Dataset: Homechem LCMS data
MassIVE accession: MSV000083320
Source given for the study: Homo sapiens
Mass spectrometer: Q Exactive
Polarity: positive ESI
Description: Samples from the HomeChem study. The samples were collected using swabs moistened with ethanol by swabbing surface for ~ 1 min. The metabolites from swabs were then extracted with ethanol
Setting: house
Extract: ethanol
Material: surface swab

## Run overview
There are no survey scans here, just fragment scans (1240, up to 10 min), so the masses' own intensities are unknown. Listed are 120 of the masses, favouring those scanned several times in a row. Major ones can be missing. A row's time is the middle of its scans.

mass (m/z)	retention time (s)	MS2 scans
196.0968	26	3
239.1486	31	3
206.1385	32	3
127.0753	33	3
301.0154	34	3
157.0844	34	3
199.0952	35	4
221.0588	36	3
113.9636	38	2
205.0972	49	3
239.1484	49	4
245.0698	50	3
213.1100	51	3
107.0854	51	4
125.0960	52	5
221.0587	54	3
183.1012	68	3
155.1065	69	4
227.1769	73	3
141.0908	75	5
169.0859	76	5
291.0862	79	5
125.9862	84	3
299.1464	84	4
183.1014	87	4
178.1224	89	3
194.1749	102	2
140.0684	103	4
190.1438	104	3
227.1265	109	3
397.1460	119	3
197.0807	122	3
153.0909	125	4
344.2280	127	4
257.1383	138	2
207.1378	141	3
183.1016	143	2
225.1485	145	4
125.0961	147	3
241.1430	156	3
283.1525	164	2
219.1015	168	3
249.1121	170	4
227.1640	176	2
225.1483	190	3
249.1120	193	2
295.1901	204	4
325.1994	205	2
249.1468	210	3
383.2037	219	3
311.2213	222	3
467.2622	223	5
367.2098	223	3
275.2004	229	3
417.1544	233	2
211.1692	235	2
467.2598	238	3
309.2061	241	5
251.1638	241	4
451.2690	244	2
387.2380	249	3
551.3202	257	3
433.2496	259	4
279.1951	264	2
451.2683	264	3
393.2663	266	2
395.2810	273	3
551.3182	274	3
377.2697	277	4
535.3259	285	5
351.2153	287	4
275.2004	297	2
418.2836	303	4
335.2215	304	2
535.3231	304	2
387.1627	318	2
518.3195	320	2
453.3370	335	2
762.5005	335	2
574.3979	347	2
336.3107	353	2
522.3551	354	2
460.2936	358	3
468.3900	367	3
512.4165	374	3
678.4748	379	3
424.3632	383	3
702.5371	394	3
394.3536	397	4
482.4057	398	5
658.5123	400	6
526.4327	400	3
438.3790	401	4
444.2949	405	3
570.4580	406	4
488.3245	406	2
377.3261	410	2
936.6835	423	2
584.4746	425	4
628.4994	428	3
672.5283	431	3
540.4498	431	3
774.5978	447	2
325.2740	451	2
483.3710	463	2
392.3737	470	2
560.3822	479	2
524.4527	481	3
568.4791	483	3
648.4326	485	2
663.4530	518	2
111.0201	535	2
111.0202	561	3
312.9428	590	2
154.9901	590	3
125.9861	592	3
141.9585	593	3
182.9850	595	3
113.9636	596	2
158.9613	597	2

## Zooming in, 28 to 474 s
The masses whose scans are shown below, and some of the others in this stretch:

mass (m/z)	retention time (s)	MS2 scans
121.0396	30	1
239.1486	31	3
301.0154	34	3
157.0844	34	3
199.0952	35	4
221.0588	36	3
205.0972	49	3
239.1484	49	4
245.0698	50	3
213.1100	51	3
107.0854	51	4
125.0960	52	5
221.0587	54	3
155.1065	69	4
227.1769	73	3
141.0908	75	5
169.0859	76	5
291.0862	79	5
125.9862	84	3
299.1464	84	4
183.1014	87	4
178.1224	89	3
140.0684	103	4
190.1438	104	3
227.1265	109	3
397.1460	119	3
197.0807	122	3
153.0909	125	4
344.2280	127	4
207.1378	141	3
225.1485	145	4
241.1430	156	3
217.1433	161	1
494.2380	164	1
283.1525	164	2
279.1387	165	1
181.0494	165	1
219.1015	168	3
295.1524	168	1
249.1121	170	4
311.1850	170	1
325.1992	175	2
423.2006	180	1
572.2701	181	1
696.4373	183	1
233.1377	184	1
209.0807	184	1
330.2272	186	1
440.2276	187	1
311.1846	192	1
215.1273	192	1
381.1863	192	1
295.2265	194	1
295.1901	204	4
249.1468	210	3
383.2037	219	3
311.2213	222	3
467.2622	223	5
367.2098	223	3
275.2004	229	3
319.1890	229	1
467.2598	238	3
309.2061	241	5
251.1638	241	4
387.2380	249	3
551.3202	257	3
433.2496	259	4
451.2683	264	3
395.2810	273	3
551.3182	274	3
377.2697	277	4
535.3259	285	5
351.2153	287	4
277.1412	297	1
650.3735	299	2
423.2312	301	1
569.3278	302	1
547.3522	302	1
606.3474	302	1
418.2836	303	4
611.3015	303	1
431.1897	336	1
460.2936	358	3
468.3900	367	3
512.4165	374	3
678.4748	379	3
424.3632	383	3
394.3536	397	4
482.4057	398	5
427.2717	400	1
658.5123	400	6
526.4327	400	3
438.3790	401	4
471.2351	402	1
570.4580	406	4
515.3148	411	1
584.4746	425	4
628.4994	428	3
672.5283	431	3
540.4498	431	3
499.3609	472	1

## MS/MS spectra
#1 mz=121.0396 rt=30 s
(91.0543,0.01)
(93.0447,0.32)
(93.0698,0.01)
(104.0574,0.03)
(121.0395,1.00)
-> Likely formula C6H4N2O ([M+H]+, ion C6H5N2O+). Confidence 0.83.
Peaks:
93.0447 = C5H5N2+ (loss of CO)
121.0395 = C6H5N2O+ precursor

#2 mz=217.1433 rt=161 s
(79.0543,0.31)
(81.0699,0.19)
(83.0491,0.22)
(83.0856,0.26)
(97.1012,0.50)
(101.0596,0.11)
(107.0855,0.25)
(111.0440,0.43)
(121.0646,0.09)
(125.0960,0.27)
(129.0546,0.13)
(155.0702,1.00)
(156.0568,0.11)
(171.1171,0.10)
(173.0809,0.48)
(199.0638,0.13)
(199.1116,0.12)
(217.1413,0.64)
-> Tentative formulas, best first: C11H21O4+ 0.61. The first would be C11H20O4 as [M+H]+. Under C11H21O4+: peaks explained: 173.0809 C8H13O4+, 155.0702 C8H11O3+, 129.0546 C6H9O3+, 125.0960 C8H13O+, 121.0646 C8H9O+, 111.0440 C6H7O2+, 107.0855 C8H11+, 101.0596 C5H9O2+, 97.1012 C7H13+, 83.0856 C6H11+, 83.0491 C5H7O+, 81.0699 C6H9+, 79.0543 C6H7+.

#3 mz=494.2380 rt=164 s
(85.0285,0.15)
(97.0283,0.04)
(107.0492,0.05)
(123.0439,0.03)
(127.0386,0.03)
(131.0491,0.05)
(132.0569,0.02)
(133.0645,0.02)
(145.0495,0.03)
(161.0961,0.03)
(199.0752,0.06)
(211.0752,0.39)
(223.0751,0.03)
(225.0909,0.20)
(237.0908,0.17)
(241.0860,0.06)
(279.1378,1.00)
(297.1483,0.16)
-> Likely formula C25H32O9 ([M+NH4]+, ion C25H36NO9+). Confidence 0.97.
Peaks:
85.0285 = C4H5O2+
97.0283 = C5H5O2+
107.0492 = C7H7O+
131.0491 = C9H7O+
199.0752 = C13H11O2+
211.0752 = C14H11O2+
225.0909 = C15H13O2+
237.0908 = C16H13O2+
241.0860 = C15H13O3+
297.1483 = C19H21O3+

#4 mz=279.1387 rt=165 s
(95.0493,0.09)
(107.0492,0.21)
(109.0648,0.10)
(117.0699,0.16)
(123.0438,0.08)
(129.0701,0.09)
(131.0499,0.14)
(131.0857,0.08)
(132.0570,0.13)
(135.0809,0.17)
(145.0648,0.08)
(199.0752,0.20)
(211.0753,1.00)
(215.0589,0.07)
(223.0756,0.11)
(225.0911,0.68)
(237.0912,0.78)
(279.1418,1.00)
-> Neutral losses: C3H6 to 237.0912, C4H8 to 223.0756, C5H8 to 211.0753. Tentative formulas, best first: C19H19O2+ 0.76. Under C19H19O2+: fragment formulas: 237.0912 C16H13O2+, 225.0911 C15H13O2+, 223.0756 C15H11O2+, 211.0753 C14H11O2+, 199.0752 C13H11O2+, 145.0648 C10H9O+, 135.0809 C9H11O+, 131.0857 C10H11+, 131.0499 C9H7O+, 129.0701 C10H9+, 123.0438 C7H7O2+, 117.0699 C9H9+, 109.0648 C7H9O+, 107.0492 C7H7O+, 95.0493 C6H7O+.

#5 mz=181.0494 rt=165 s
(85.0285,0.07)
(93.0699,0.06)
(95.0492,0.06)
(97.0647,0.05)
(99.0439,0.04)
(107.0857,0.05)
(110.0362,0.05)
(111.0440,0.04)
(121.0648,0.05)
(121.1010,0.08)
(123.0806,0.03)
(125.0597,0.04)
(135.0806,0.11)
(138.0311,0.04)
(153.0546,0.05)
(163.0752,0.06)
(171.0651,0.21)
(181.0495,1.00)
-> The ion is C9H9O4+. Confidence 1.00.
Peaks:
85.0285 = C4H5O2+ (loss of C5H4O2)
93.0699 = C7H9+ (loss of C2O4)
95.0492 = C6H7O+ (loss of C3H2O3)
97.0647 = C6H9O+ (loss of C3O3)
99.0439 = C5H7O2+ (loss of C4H2O2)
110.0362 = C6H6O2+•
111.0440 = C6H7O2+ (loss of C3H2O2)
125.0597 = C7H9O2+ (loss of C2O2)
138.0311 = C7H6O3+•
153.0546 = C8H9O3+ (loss of CO)
181.0495 = C9H9O4+ precursor

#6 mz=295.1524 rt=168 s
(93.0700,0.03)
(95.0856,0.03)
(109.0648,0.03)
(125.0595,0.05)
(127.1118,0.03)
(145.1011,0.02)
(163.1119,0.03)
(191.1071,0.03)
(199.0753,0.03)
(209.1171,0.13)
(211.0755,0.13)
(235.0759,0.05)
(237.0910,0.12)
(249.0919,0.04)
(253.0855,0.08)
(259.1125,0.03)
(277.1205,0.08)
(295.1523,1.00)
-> Tentative composition C14H24NaO5+. Another ion of the same compound would help confirm this. Confidence 0.73.
Peaks:
93.0700 = C7H9+
95.0856 = C7H11+
109.0648 = C7H9O+
125.0595 = C7H9O2+
127.1118 = C8H15O+
145.1011 = C11H13+
163.1119 = C11H15O+
191.1071 = C12H15O2+
209.1171 = C12H17O3+
295.1523 = C14H24NaO5+ precursor

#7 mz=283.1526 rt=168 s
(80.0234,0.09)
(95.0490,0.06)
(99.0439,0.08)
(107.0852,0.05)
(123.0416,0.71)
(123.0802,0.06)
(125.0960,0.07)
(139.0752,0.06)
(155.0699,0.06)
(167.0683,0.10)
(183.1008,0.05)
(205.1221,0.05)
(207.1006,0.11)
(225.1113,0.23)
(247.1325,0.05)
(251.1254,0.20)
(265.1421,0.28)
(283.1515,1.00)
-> Neutral losses: H2O to 265.1421, CH4O to 251.1254. Small ions: 155.0699 C8H11O3+, 125.0960 C8H13O+, 123.0802 C8H11O+, 107.0852 C8H11+, 99.0439 C5H7O2+, 95.0490 C6H7O+.

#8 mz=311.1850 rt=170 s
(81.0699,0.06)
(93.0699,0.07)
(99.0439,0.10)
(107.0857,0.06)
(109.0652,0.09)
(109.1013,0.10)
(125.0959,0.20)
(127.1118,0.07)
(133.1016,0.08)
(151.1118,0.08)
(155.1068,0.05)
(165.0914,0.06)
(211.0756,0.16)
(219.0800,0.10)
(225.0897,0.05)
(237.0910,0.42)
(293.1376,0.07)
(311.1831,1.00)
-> Small ions: 165.0914 C10H13O2+, 155.1068 C9H15O2+, 151.1118 C10H15O+, 133.1016 C10H13+, 127.1118 C8H15O+, 125.0959 C8H13O+, 109.1013 C8H13+, 109.0652 C7H9O+, 107.0857 C8H11+, 99.0439 C5H7O2+, 93.0699 C7H9+, 81.0699 C6H9+.

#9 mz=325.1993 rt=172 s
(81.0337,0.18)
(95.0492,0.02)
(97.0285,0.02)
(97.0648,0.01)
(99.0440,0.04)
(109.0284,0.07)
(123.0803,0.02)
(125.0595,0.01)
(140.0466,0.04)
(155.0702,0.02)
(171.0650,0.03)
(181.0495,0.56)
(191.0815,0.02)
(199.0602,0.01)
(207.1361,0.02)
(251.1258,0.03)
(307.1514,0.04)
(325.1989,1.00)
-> Small ions: 109.0284 C6H5O2+, 99.0440 C5H7O2+, 81.0337 C5H5O+.

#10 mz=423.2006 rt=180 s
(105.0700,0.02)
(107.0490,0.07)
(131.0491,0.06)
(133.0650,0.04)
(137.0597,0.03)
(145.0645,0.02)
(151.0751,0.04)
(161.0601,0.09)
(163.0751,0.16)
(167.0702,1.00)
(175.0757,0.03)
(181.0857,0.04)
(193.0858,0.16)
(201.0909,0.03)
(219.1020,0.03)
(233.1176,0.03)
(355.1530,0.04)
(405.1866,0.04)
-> [M+H]+ of C22H30O8; best candidate, uncertain: 5,5'-Dimethoxysecoisolariciresinol, COc1cc(CC(CO)C(CO)Cc2cc(OC)c(O)c(OC)c2)cc(OC)c1O. Confidence 0.56. Likely class: Dibenzylbutane lignans.
Ranked candidates for C22H30O8 [M+H]+:
5,5'-Dimethoxysecoisolariciresinol, COc1cc(CC(CO)C(CO)Cc2cc(OC)c(O)c(OC)c2)cc(OC)c1O (0.56)
COc1cc(CC(O)C(O)CC(O)CCc2cc(OC)c(O)c(OC)c2)ccc1O (0.04)
not listed (0.40)
Peaks:
107.0490 = C7H7O+
131.0491 = C9H7O+
133.0650 = C9H9O+
161.0601 = C10H9O2+
163.0751 = C10H11O2+
167.0702 = C9H11O3+
181.0857 = C10H13O3+
193.0858 = C11H13O3+

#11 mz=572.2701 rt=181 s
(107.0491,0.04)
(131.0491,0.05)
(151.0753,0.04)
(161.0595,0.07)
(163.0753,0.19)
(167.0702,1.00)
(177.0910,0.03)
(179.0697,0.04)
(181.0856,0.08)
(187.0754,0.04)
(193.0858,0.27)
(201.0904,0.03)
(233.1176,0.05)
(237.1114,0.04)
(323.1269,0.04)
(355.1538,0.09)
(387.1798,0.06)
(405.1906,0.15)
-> Tentatively Ssioriside, COc1cc(CC(CO)C(COC2OCC(O)C(O)C2O)Cc2cc(OC)c(O)c(OC)c2)cc(OC)c1O or a related isomer (C27H38O12, [M+NH4]+). Confidence 0.69. Likely class: Lignan glycosides.
Peaks:
131.0491 = C9H7O+
151.0753 = C9H11O2+
161.0595 = C10H9O2+
163.0753 = C10H11O2+
167.0702 = C9H11O3+
181.0856 = C10H13O3+
193.0858 = C11H13O3+
233.1176 = C14H17O3+
405.1906 = C22H29O7+

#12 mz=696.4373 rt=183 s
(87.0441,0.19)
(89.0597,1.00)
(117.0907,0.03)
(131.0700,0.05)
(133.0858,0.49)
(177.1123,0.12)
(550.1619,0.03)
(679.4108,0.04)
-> [M+NH4]+ of C30H62O16, probably HO-PEG15-OH, OCCOCCOCCOCCOCCOCCOCCOCCOCCOCCOCCOCCOCCOCCOCCO. Confidence 0.89. Likely class: Organooxygen compounds.
Ranked candidates for C30H62O16 [M+NH4]+:
HO-PEG15-OH, OCCOCCOCCOCCOCCOCCOCCOCCOCCOCCOCCOCCOCCOCCOCCO (0.89)
not listed (0.11)
Peaks:
87.0441 = C4H7O2+
89.0597 = C4H9O2+ (piece *CCOCCO)
131.0700 = C6H11O3+
133.0858 = C6H13O3+ (piece *CCOCCOCCO)
177.1123 = C8H17O4+ (piece *CCOCCOCCOCCO)

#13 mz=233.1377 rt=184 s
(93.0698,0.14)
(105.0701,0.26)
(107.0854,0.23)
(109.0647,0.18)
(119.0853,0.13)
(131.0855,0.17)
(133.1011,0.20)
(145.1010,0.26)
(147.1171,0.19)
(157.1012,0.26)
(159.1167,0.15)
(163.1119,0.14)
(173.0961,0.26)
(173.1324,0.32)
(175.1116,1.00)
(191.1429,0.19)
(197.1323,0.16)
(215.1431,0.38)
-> The ion is C11H21O5+. Another ion of the same compound would help confirm this.

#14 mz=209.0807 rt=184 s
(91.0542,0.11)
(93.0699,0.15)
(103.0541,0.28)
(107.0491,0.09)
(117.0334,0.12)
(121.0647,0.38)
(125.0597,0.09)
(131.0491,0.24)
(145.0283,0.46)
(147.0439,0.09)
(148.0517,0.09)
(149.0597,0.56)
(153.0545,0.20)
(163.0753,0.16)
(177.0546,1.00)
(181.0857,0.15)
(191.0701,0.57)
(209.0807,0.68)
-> [M+H]+ of C11H12O4; best candidate, uncertain: Sinapaldehyde, COc1cc(C=CC=O)cc(OC)c1O. Confidence 0.64.
Ranked candidates for C11H12O4 [M+H]+:
Sinapaldehyde, COc1cc(C=CC=O)cc(OC)c1O (0.64)
6,8-dimethoxy-2H-chromen-7-ol, COc1cc2c(c(OC)c1O)OCC=C2 (0.05)
C=CCC1=CC(=O)C(OC)=C(OC)C1=O (in silico) (0.03)
not listed (0.28)
Peaks:
91.0542 = C7H7+
93.0699 = C7H9+
103.0541 = C8H7+
107.0491 = C7H7O+
117.0334 = C8H5O+ (loss of C3H8O3)
121.0647 = C8H9O+ (loss of C3H4O3)
125.0597 = C7H9O2+ (loss of C4H4O2)
131.0491 = C9H7O+ (loss of C2H6O3)
145.0283 = C9H5O2+
147.0439 = C9H7O2+ (loss of C2H6O2)
149.0597 = C9H9O2+ (loss of C2H4O2)
153.0545 = C8H9O3+ (loss of C3H4O)
163.0753 = C10H11O2+ (loss of CH2O2)
177.0546 = C10H9O3+ (loss of CH4O)
181.0857 = C10H13O3+ (loss of CO)
191.0701 = C11H11O3+ (loss of H2O)
209.0807 = C11H13O4+ precursor

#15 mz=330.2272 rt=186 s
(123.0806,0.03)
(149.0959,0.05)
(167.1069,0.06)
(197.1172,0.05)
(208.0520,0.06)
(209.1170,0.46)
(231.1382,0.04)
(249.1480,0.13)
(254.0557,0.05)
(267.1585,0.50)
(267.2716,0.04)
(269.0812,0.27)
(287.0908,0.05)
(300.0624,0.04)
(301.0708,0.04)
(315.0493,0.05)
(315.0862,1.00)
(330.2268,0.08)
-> The ion is C17H32NO5+. This scan alone may not settle the call. Much of the strong signal is not assigned to this ion.

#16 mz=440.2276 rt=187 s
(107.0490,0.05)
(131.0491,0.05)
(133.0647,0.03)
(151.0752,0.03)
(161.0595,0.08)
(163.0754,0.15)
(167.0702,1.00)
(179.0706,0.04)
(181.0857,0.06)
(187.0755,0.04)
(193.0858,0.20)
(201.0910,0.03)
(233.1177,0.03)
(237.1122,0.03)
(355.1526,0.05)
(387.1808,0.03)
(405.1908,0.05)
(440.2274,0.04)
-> [M+NH4]+ of C22H30O8; best candidate, uncertain: 5,5'-Dimethoxysecoisolariciresinol, COc1cc(CC(CO)C(CO)Cc2cc(OC)c(O)c(OC)c2)cc(OC)c1O. Confidence 0.54. Likely class: Dibenzylbutane lignans.
Ranked candidates for C22H30O8 [M+NH4]+:
5,5'-Dimethoxysecoisolariciresinol, COc1cc(CC(CO)C(CO)Cc2cc(OC)c(O)c(OC)c2)cc(OC)c1O (0.54)
not listed (0.46)
Peaks:
107.0490 = C7H7O+
131.0491 = C9H7O+
161.0595 = C10H9O2+
163.0754 = C10H11O2+
167.0702 = C9H11O3+
181.0857 = C10H13O3+
193.0858 = C11H13O3+
355.1526 = C21H23O5+
405.1908 = C22H29O7+ (loss of H2O + NH3)
440.2274 = C22H34NO8+ precursor

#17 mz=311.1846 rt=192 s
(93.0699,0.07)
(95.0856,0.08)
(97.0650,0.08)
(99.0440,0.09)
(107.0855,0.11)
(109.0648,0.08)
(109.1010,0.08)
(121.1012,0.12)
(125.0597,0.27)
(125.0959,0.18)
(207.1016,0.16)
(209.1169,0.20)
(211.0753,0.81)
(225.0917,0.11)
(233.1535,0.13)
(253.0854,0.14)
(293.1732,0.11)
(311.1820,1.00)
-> Probably not a sample metabolite as such: calcium adduct ion, CaC11H31N2O5+. Confidence 0.59.

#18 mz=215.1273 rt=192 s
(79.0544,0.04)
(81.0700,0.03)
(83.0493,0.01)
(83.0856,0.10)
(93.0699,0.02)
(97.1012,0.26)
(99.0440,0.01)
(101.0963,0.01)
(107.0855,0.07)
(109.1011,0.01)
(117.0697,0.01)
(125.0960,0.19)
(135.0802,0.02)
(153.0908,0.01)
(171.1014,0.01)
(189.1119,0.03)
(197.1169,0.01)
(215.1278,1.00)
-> [M+H]+ of C11H18O4; best candidate, uncertain: Ethylene azelate, O=C1CCCCCCCC(=O)OCCO1. Confidence 0.52.
Ranked candidates:
Ethylene azelate, O=C1CCCCCCCC(=O)OCCO1 as [M+H]+ (0.52)
9-(2-hydroxyethoxy)-9-oxononanoic acid, O=C(O)CCCCCCCC(=O)OCCO as [M+H-H2O]+ (in silico) (0.05)
not listed (0.43)
Peaks:
79.0544 = C6H7+
81.0700 = C6H9+
83.0493 = C5H7O+
83.0856 = C6H11+
93.0699 = C7H9+
97.1012 = C7H13+
107.0855 = C8H11+
109.1011 = C8H13+
125.0960 = C8H13O+ (loss of C3H6O3)
135.0802 = C9H11O+
153.0908 = C9H13O2+ (loss of C2H6O2)
189.1119 = C9H17O4+ (loss of C2H2)
197.1169 = C11H17O3+ (loss of H2O)
215.1278 = C11H19O4+ precursor

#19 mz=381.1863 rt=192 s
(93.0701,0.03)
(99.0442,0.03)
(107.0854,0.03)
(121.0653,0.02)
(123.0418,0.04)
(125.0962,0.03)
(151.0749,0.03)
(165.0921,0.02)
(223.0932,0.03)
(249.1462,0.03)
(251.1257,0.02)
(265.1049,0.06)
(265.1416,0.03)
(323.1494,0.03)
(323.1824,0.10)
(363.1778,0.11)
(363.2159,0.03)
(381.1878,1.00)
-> Tentative composition C18H30NaO7+. Confidence 0.61.
Peaks:
93.0701 = C7H9+
99.0442 = C5H7O2+
107.0854 = C8H11+
121.0653 = C8H9O+
123.0418 = C5H8NaO2+
125.0962 = C8H13O+
151.0749 = C9H11O2+
223.0932 = C10H16NaO4+
249.1462 = C13H22NaO3+
251.1257 = C12H20NaO4+
265.1049 = C12H18NaO5+
265.1416 = C13H22NaO4+
323.1824 = C16H28NaO5+ (loss of C2H2O2)
363.1778 = C18H28NaO6+ (loss of H2O)
381.1878 = C18H30NaO7+ precursor

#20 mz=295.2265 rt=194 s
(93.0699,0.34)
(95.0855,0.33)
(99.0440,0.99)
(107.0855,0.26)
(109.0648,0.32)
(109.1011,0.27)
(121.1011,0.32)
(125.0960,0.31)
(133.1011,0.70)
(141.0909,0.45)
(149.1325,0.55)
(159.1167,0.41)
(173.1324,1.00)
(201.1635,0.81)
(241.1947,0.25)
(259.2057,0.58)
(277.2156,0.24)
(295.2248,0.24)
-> Likely formula C18H30O3 ([M+H]+, ion C18H31O3+). Confidence 0.89.
Peaks:
93.0699 = C7H9+
95.0855 = C7H11+
99.0440 = C5H7O2+
107.0855 = C8H11+
109.0648 = C7H9O+
109.1011 = C8H13+
121.1011 = C9H13+
125.0960 = C8H13O+
133.1011 = C10H13+
141.0909 = C8H13O2+
149.1325 = C11H17+
159.1167 = C12H15+
201.1635 = C15H21+
241.1947 = C18H25+ (loss of 3 H2O)
259.2057 = C18H27O+ (loss of 2 H2O)
277.2156 = C18H29O2+ (loss of H2O)
295.2248 = C18H31O3+ precursor

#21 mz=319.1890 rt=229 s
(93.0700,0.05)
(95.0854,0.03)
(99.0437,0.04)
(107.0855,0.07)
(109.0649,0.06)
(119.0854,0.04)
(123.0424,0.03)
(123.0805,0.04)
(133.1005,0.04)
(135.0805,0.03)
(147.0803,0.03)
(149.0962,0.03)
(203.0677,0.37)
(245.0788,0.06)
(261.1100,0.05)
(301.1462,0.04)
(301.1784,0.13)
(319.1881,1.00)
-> Neutral losses: H2O to 301.1784. Small ions: 149.0962 C10H13O+, 135.0805 C9H11O+, 133.1005 C10H13+, 123.0805 C8H11O+, 119.0854 C9H11+, 109.0649 C7H9O+, 107.0855 C8H11+, 99.0437 C5H7O2+, 95.0854 C7H11+, 93.0700 C7H9+.

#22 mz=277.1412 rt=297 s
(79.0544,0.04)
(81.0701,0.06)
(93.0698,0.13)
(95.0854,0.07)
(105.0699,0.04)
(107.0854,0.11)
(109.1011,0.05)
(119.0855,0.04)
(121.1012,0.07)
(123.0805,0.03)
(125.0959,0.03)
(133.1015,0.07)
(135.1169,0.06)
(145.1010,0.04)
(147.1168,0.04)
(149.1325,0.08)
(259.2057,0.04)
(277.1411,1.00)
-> Likely formula C14H22O4 ([M+Na]+, ion C14H22NaO4+). This scan alone may not settle the call. Confidence 0.92.
Peaks:
79.0544 = C6H7+
81.0701 = C6H9+
93.0698 = C7H9+
95.0854 = C7H11+
105.0699 = C8H9+
107.0854 = C8H11+
109.1011 = C8H13+
119.0855 = C9H11+
121.1012 = C9H13+
123.0805 = C8H11O+
125.0959 = C8H13O+
133.1015 = C10H13+
135.1169 = C10H15+
145.1010 = C11H13+
147.1168 = C11H15+
149.1325 = C11H17+
277.1411 = C14H22NaO4+ precursor

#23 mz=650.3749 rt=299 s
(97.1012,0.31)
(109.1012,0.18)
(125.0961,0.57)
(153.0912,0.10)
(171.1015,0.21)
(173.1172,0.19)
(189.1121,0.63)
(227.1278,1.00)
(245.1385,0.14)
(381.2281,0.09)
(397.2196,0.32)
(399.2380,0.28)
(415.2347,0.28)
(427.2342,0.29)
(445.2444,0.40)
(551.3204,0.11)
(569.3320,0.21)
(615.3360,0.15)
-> Tentative composition C31H56NO13+.
Peaks:
97.1012 = C7H13+
109.1012 = C8H13+
125.0961 = C8H13O+
153.0912 = C9H13O2+
171.1015 = C9H15O3+
173.1172 = C9H17O3+
189.1121 = C9H17O4+
227.1278 = C12H19O4+
245.1385 = C12H21O5+
381.2281 = C21H33O6+
399.2380 = C21H35O7+
445.2444 = C22H37O9+
551.3204 = C30H47O9+
569.3320 = C30H49O10+
615.3360 = C31H51O12+ (loss of H2O + NH3)

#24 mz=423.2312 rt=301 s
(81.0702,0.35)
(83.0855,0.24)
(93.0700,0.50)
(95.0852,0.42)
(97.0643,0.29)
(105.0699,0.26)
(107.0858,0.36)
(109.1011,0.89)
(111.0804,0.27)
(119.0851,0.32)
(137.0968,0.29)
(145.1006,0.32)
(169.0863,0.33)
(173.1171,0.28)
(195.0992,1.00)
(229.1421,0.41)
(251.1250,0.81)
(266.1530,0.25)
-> Small ions: 173.1171 C9H17O3+, 169.0863 C9H13O3+, 145.1006 C11H13+, 119.0851 C9H11+, 111.0804 C7H11O+, 109.1011 C8H13+, 107.0858 C8H11+, 105.0699 C8H9+, 95.0852 C7H11+, 93.0700 C7H9+, 83.0855 C6H11+, 81.0702 C6H9+.

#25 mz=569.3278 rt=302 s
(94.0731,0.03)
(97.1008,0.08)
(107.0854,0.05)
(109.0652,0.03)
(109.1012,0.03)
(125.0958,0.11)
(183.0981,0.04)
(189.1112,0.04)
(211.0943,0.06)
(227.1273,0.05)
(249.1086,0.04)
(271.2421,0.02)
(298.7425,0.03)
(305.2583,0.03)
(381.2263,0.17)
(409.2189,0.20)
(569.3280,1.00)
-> Tentative composition C28H50NaO10+.
Peaks:
97.1008 = C7H13+
107.0854 = C8H11+
109.0652 = C7H9O+
109.1012 = C8H13+
125.0958 = C8H13O+
189.1112 = C9H17O4+
211.0943 = C9H16NaO4+
227.1273 = C12H19O4+
271.2421 = C20H31+
381.2263 = C21H33O6+
409.2189 = C20H34NaO7+
569.3280 = C28H50NaO10+ precursor

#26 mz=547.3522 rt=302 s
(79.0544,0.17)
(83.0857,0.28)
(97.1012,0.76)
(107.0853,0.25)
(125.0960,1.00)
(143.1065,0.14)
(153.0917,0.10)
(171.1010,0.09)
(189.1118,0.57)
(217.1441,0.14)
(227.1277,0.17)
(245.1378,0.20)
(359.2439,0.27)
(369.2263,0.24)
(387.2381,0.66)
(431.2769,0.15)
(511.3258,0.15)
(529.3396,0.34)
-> Small ions: 143.1065 C8H15O2+, 125.0960 C8H13O+, 107.0853 C8H11+, 97.1012 C7H13+, 83.0857 C6H11+, 79.0544 C6H7+. Tentative formulas, best first: C27H52N2O7P+ 0.19.

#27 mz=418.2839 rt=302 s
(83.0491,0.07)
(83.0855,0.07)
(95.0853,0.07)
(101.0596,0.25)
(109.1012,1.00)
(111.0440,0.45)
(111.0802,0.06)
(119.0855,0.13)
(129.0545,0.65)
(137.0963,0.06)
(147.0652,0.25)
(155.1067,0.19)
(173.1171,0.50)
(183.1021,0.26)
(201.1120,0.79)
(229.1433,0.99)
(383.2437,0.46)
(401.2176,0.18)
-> Small ions: 173.1171 C9H17O3+, 155.1067 C9H15O2+, 147.0652 C6H11O4+, 137.0963 C9H13O+, 129.0545 C6H9O3+, 119.0855 C9H11+, 111.0802 C7H11O+, 111.0440 C6H7O2+, 109.1012 C8H13+, 101.0596 C5H9O2+, 95.0853 C7H11+, 83.0855 C6H11+, 83.0491 C5H7O+.

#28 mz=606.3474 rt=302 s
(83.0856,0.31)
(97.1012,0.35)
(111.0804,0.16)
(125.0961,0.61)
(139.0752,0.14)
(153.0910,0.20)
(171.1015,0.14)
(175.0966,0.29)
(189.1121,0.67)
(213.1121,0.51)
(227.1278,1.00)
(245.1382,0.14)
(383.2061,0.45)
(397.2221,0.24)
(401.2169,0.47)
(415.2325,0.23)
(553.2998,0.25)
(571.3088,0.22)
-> Tentative composition C29H52NO12+.
Peaks:
83.0856 = C6H11+
97.1012 = C7H13+
111.0804 = C7H11O+
125.0961 = C8H13O+
139.0752 = C8H11O2+
153.0910 = C9H13O2+
171.1015 = C9H15O3+
175.0966 = C8H15O4+
189.1121 = C9H17O4+
213.1121 = C11H17O4+
227.1278 = C12H19O4+
245.1382 = C12H21O5+
383.2061 = C20H31O7+
397.2221 = C21H33O7+
401.2169 = C20H33O8+
415.2325 = C21H35O8+
553.2998 = C29H45O10+ (loss of 2 H2O + NH3)

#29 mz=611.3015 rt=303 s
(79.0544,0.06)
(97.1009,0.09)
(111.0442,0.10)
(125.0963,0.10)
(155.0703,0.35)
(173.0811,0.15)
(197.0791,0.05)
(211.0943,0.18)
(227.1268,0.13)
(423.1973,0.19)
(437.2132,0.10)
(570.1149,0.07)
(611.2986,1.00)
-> Small ions: 173.0811 C8H13O4+, 155.0703 C8H11O3+, 125.0963 C8H13O+, 111.0442 C6H7O2+, 97.1009 C7H13+, 79.0544 C6H7+. Tentative formulas, best first: C29H48NaO12+ 0.20.

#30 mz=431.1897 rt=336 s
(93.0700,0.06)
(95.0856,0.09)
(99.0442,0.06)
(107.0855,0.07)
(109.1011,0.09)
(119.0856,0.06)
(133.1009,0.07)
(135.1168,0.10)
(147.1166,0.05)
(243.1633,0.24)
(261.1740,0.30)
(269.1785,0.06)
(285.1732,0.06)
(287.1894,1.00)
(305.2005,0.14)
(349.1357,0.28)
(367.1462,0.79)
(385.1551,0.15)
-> Small ions: 147.1166 C11H15+, 135.1168 C10H15+, 133.1009 C10H13+, 119.0856 C9H11+, 109.1011 C8H13+, 107.0855 C8H11+, 99.0442 C5H7O2+, 95.0856 C7H11+, 93.0700 C7H9+.

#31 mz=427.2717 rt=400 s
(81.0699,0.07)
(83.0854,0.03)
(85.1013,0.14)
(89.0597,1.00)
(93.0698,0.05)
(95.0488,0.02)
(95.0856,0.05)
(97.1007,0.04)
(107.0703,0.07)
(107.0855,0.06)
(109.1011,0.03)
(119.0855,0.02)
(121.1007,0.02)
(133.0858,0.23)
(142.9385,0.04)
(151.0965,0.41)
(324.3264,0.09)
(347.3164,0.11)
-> Tentatively 2-[2-(2-tetradecoxyethoxy)ethoxy]ethyl hydrogen sulfate, CCCCCCCCCCCCCCOCCOCCOCCOS(=O)(=O)O or a related isomer (C20H42O7S, [M+H]+). Confidence 0.52. Likely class: Organic sulfuric acids and derivatives.
Ranked candidates for C20H42O7S [M+H]+:
2-[2-(2-tetradecoxyethoxy)ethoxy]ethyl hydrogen sulfate, CCCCCCCCCCCCCCOCCOCCOCCOS(=O)(=O)O (0.38)
not listed (0.62)
Peaks:
81.0699 = C6H9+
85.1013 = C6H13+
89.0597 = C4H9O2+
93.0698 = C7H9+
95.0856 = C7H11+
107.0703 = C4H11O3+
107.0855 = C8H11+
133.0858 = C6H13O3+
151.0965 = C6H15O4+
347.3164 = C20H43O4+ (loss of SO3)

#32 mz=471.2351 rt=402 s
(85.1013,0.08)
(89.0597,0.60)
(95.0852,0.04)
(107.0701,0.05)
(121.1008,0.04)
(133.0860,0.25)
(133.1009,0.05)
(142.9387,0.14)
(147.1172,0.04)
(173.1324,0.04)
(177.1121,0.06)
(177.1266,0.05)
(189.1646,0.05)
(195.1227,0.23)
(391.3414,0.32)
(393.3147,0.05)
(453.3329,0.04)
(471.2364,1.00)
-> Elutes with scan 31, and together they fit one molecule, C20H42O7S, as [M+H]+ there and [M+2Na-H]+ here. Going by this scan only: Small ions: 173.1324 C13H17+, 147.1172 C11H15+, 133.1009 C10H13+, 133.0860 C6H13O3+, 121.1008 C9H13+, 107.0701 C4H11O3+, 95.0852 C7H11+, 89.0597 C4H9O2+, 85.1013 C6H13+. Commonly read as 133.0860 (polyethylene glycol unit), 89.0597 (polyethylene glycol unit), though other structures fit.

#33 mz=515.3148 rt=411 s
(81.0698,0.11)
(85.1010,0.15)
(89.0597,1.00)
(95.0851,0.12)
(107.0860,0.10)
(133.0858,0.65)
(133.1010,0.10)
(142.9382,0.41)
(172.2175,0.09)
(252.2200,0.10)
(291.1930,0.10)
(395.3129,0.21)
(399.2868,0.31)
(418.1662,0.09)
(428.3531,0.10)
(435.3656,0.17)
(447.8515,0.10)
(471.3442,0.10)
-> Small ions: 133.1010 C10H13+, 133.0858 C6H13O3+, 107.0860 C8H11+, 95.0851 C7H11+, 89.0597 C4H9O2+, 85.1010 C6H13+, 81.0698 C6H9+. Commonly read as 133.0858 (polyethylene glycol unit), 89.0597 (polyethylene glycol unit), though other structures fit.

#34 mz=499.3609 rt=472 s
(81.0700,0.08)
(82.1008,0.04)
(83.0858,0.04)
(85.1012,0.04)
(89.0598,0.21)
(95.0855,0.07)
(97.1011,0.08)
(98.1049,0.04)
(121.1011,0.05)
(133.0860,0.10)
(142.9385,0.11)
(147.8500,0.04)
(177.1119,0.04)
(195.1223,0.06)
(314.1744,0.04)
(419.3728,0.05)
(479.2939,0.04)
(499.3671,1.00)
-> Small ions: 133.0860 C6H13O3+, 121.1011 C9H13+, 97.1011 C7H13+, 95.0855 C7H11+, 89.0598 C4H9O2+, 85.1012 C6H13+, 83.0858 C6H11+, 81.0700 C6H9+. Commonly read as 133.0860 (polyethylene glycol unit), 89.0598 (polyethylene glycol unit), though other structures fit.

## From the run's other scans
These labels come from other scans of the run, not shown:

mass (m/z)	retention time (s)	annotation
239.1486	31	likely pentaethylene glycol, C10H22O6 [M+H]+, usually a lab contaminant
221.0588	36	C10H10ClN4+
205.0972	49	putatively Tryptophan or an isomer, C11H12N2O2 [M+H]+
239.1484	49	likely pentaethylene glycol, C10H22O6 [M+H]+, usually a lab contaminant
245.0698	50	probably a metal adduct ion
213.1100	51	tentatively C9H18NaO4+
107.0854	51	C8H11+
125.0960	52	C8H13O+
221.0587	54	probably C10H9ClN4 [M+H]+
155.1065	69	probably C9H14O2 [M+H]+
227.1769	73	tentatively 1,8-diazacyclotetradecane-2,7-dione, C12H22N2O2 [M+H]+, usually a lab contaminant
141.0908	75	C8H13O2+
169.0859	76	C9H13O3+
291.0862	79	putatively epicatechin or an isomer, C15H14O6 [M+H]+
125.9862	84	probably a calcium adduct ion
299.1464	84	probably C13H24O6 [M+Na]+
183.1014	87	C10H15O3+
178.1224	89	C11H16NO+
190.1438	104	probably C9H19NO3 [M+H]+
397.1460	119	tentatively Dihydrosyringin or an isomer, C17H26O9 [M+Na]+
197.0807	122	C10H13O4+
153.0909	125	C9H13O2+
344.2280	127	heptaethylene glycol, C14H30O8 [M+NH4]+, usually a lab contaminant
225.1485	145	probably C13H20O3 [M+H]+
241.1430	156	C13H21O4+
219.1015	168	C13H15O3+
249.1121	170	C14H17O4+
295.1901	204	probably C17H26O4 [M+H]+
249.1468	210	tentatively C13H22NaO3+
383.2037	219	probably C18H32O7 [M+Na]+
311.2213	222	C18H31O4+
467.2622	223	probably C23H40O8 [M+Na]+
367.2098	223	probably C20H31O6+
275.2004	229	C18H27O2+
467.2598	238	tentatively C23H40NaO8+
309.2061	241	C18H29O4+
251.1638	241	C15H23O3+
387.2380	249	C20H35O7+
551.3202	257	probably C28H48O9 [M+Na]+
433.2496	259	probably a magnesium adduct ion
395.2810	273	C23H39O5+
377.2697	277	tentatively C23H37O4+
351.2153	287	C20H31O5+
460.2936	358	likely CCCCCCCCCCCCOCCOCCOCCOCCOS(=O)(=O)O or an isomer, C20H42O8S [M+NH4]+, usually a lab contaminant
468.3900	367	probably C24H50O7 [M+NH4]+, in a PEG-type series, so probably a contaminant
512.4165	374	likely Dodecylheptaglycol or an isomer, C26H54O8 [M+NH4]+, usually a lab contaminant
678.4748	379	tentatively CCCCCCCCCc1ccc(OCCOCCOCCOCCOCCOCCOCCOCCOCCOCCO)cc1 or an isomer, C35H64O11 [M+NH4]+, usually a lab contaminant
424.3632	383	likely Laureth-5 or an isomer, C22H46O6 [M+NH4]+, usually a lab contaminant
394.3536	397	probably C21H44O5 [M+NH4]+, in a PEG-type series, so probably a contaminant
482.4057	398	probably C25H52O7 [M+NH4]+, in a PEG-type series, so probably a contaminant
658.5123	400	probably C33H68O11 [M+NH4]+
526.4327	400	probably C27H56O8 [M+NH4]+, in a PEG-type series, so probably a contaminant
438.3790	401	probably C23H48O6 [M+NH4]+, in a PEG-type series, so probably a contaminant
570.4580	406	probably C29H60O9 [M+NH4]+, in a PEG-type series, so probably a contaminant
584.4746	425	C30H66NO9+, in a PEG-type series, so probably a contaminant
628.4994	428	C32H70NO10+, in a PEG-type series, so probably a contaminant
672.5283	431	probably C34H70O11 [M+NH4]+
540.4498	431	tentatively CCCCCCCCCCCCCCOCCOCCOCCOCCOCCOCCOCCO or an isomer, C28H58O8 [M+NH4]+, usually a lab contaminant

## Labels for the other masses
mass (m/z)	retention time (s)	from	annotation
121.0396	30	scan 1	probably C6H4N2O [M+H]+
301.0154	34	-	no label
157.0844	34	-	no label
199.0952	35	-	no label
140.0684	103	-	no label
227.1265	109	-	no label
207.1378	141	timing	probably [M+H-H2O]+ of the molecule that gives 225.1485 (C13H20O3)
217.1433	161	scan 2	no label
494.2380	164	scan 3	probably C25H32O9 [M+NH4]+
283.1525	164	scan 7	no label
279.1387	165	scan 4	no label
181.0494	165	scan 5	C9H9O4+
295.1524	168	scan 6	tentatively C14H24NaO5+
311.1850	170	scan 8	no label
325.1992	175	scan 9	no label
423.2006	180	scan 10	tentatively 5,5'-Dimethoxysecoisolariciresinol, C22H30O8 [M+H]+
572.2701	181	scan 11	tentatively Ssioriside or an isomer, C27H38O12 [M+NH4]+
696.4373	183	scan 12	likely HO-PEG15-OH, C30H62O16 [M+NH4]+, usually a lab contaminant
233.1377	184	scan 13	probably C11H21O5+
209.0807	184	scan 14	tentatively Sinapaldehyde, C11H12O4 [M+H]+
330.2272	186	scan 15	probably C17H32NO5+ (the spectrum may be mixed)
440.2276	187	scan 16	tentatively 5,5'-Dimethoxysecoisolariciresinol, C22H30O8 [M+NH4]+
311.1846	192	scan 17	probably a calcium adduct ion
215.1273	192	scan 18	tentatively Ethylene azelate, C11H18O4 [M+H]+, usually a lab contaminant
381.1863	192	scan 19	tentatively C18H30NaO7+
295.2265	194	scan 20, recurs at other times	probably C18H30O3 [M+H]+ (perhaps background, or a peak's tail)
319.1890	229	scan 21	no label
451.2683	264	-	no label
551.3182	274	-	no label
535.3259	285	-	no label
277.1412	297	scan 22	probably C14H22O4 [M+Na]+
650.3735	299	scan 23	tentatively C31H56NO13+
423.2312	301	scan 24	no label
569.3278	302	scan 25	tentatively C28H50NaO10+
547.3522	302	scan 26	no label
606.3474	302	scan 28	tentatively C29H52NO12+
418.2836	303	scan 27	no label
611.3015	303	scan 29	no label
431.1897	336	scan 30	no label
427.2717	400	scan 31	tentatively 2-[2-(2-tetradecoxyethoxy)ethoxy]ethyl hydrogen sulfate or an isomer, C20H42O7S [M+H]+, usually a lab contaminant
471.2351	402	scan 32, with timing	probably [M+2Na-H]+ of the molecule that gives 427.2717 (C20H42O7S), usually a lab contaminant
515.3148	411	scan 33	no label
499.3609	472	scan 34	no label

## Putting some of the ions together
- At 145 s, 2 masses probably come from one molecule, C13H20O3: 225.1485 [M+H]+ and 207.1378 [M+H-H2O]+.
- At 400 s, 2 masses probably come from one molecule, tentatively 2-[2-(2-tetradecoxyethoxy)ethoxy]ethyl hydrogen sulfate or an isomer (C20H42O7S), usually a lab contaminant: 427.2717 [M+H]+ and 471.2351 [M+2Na-H]+.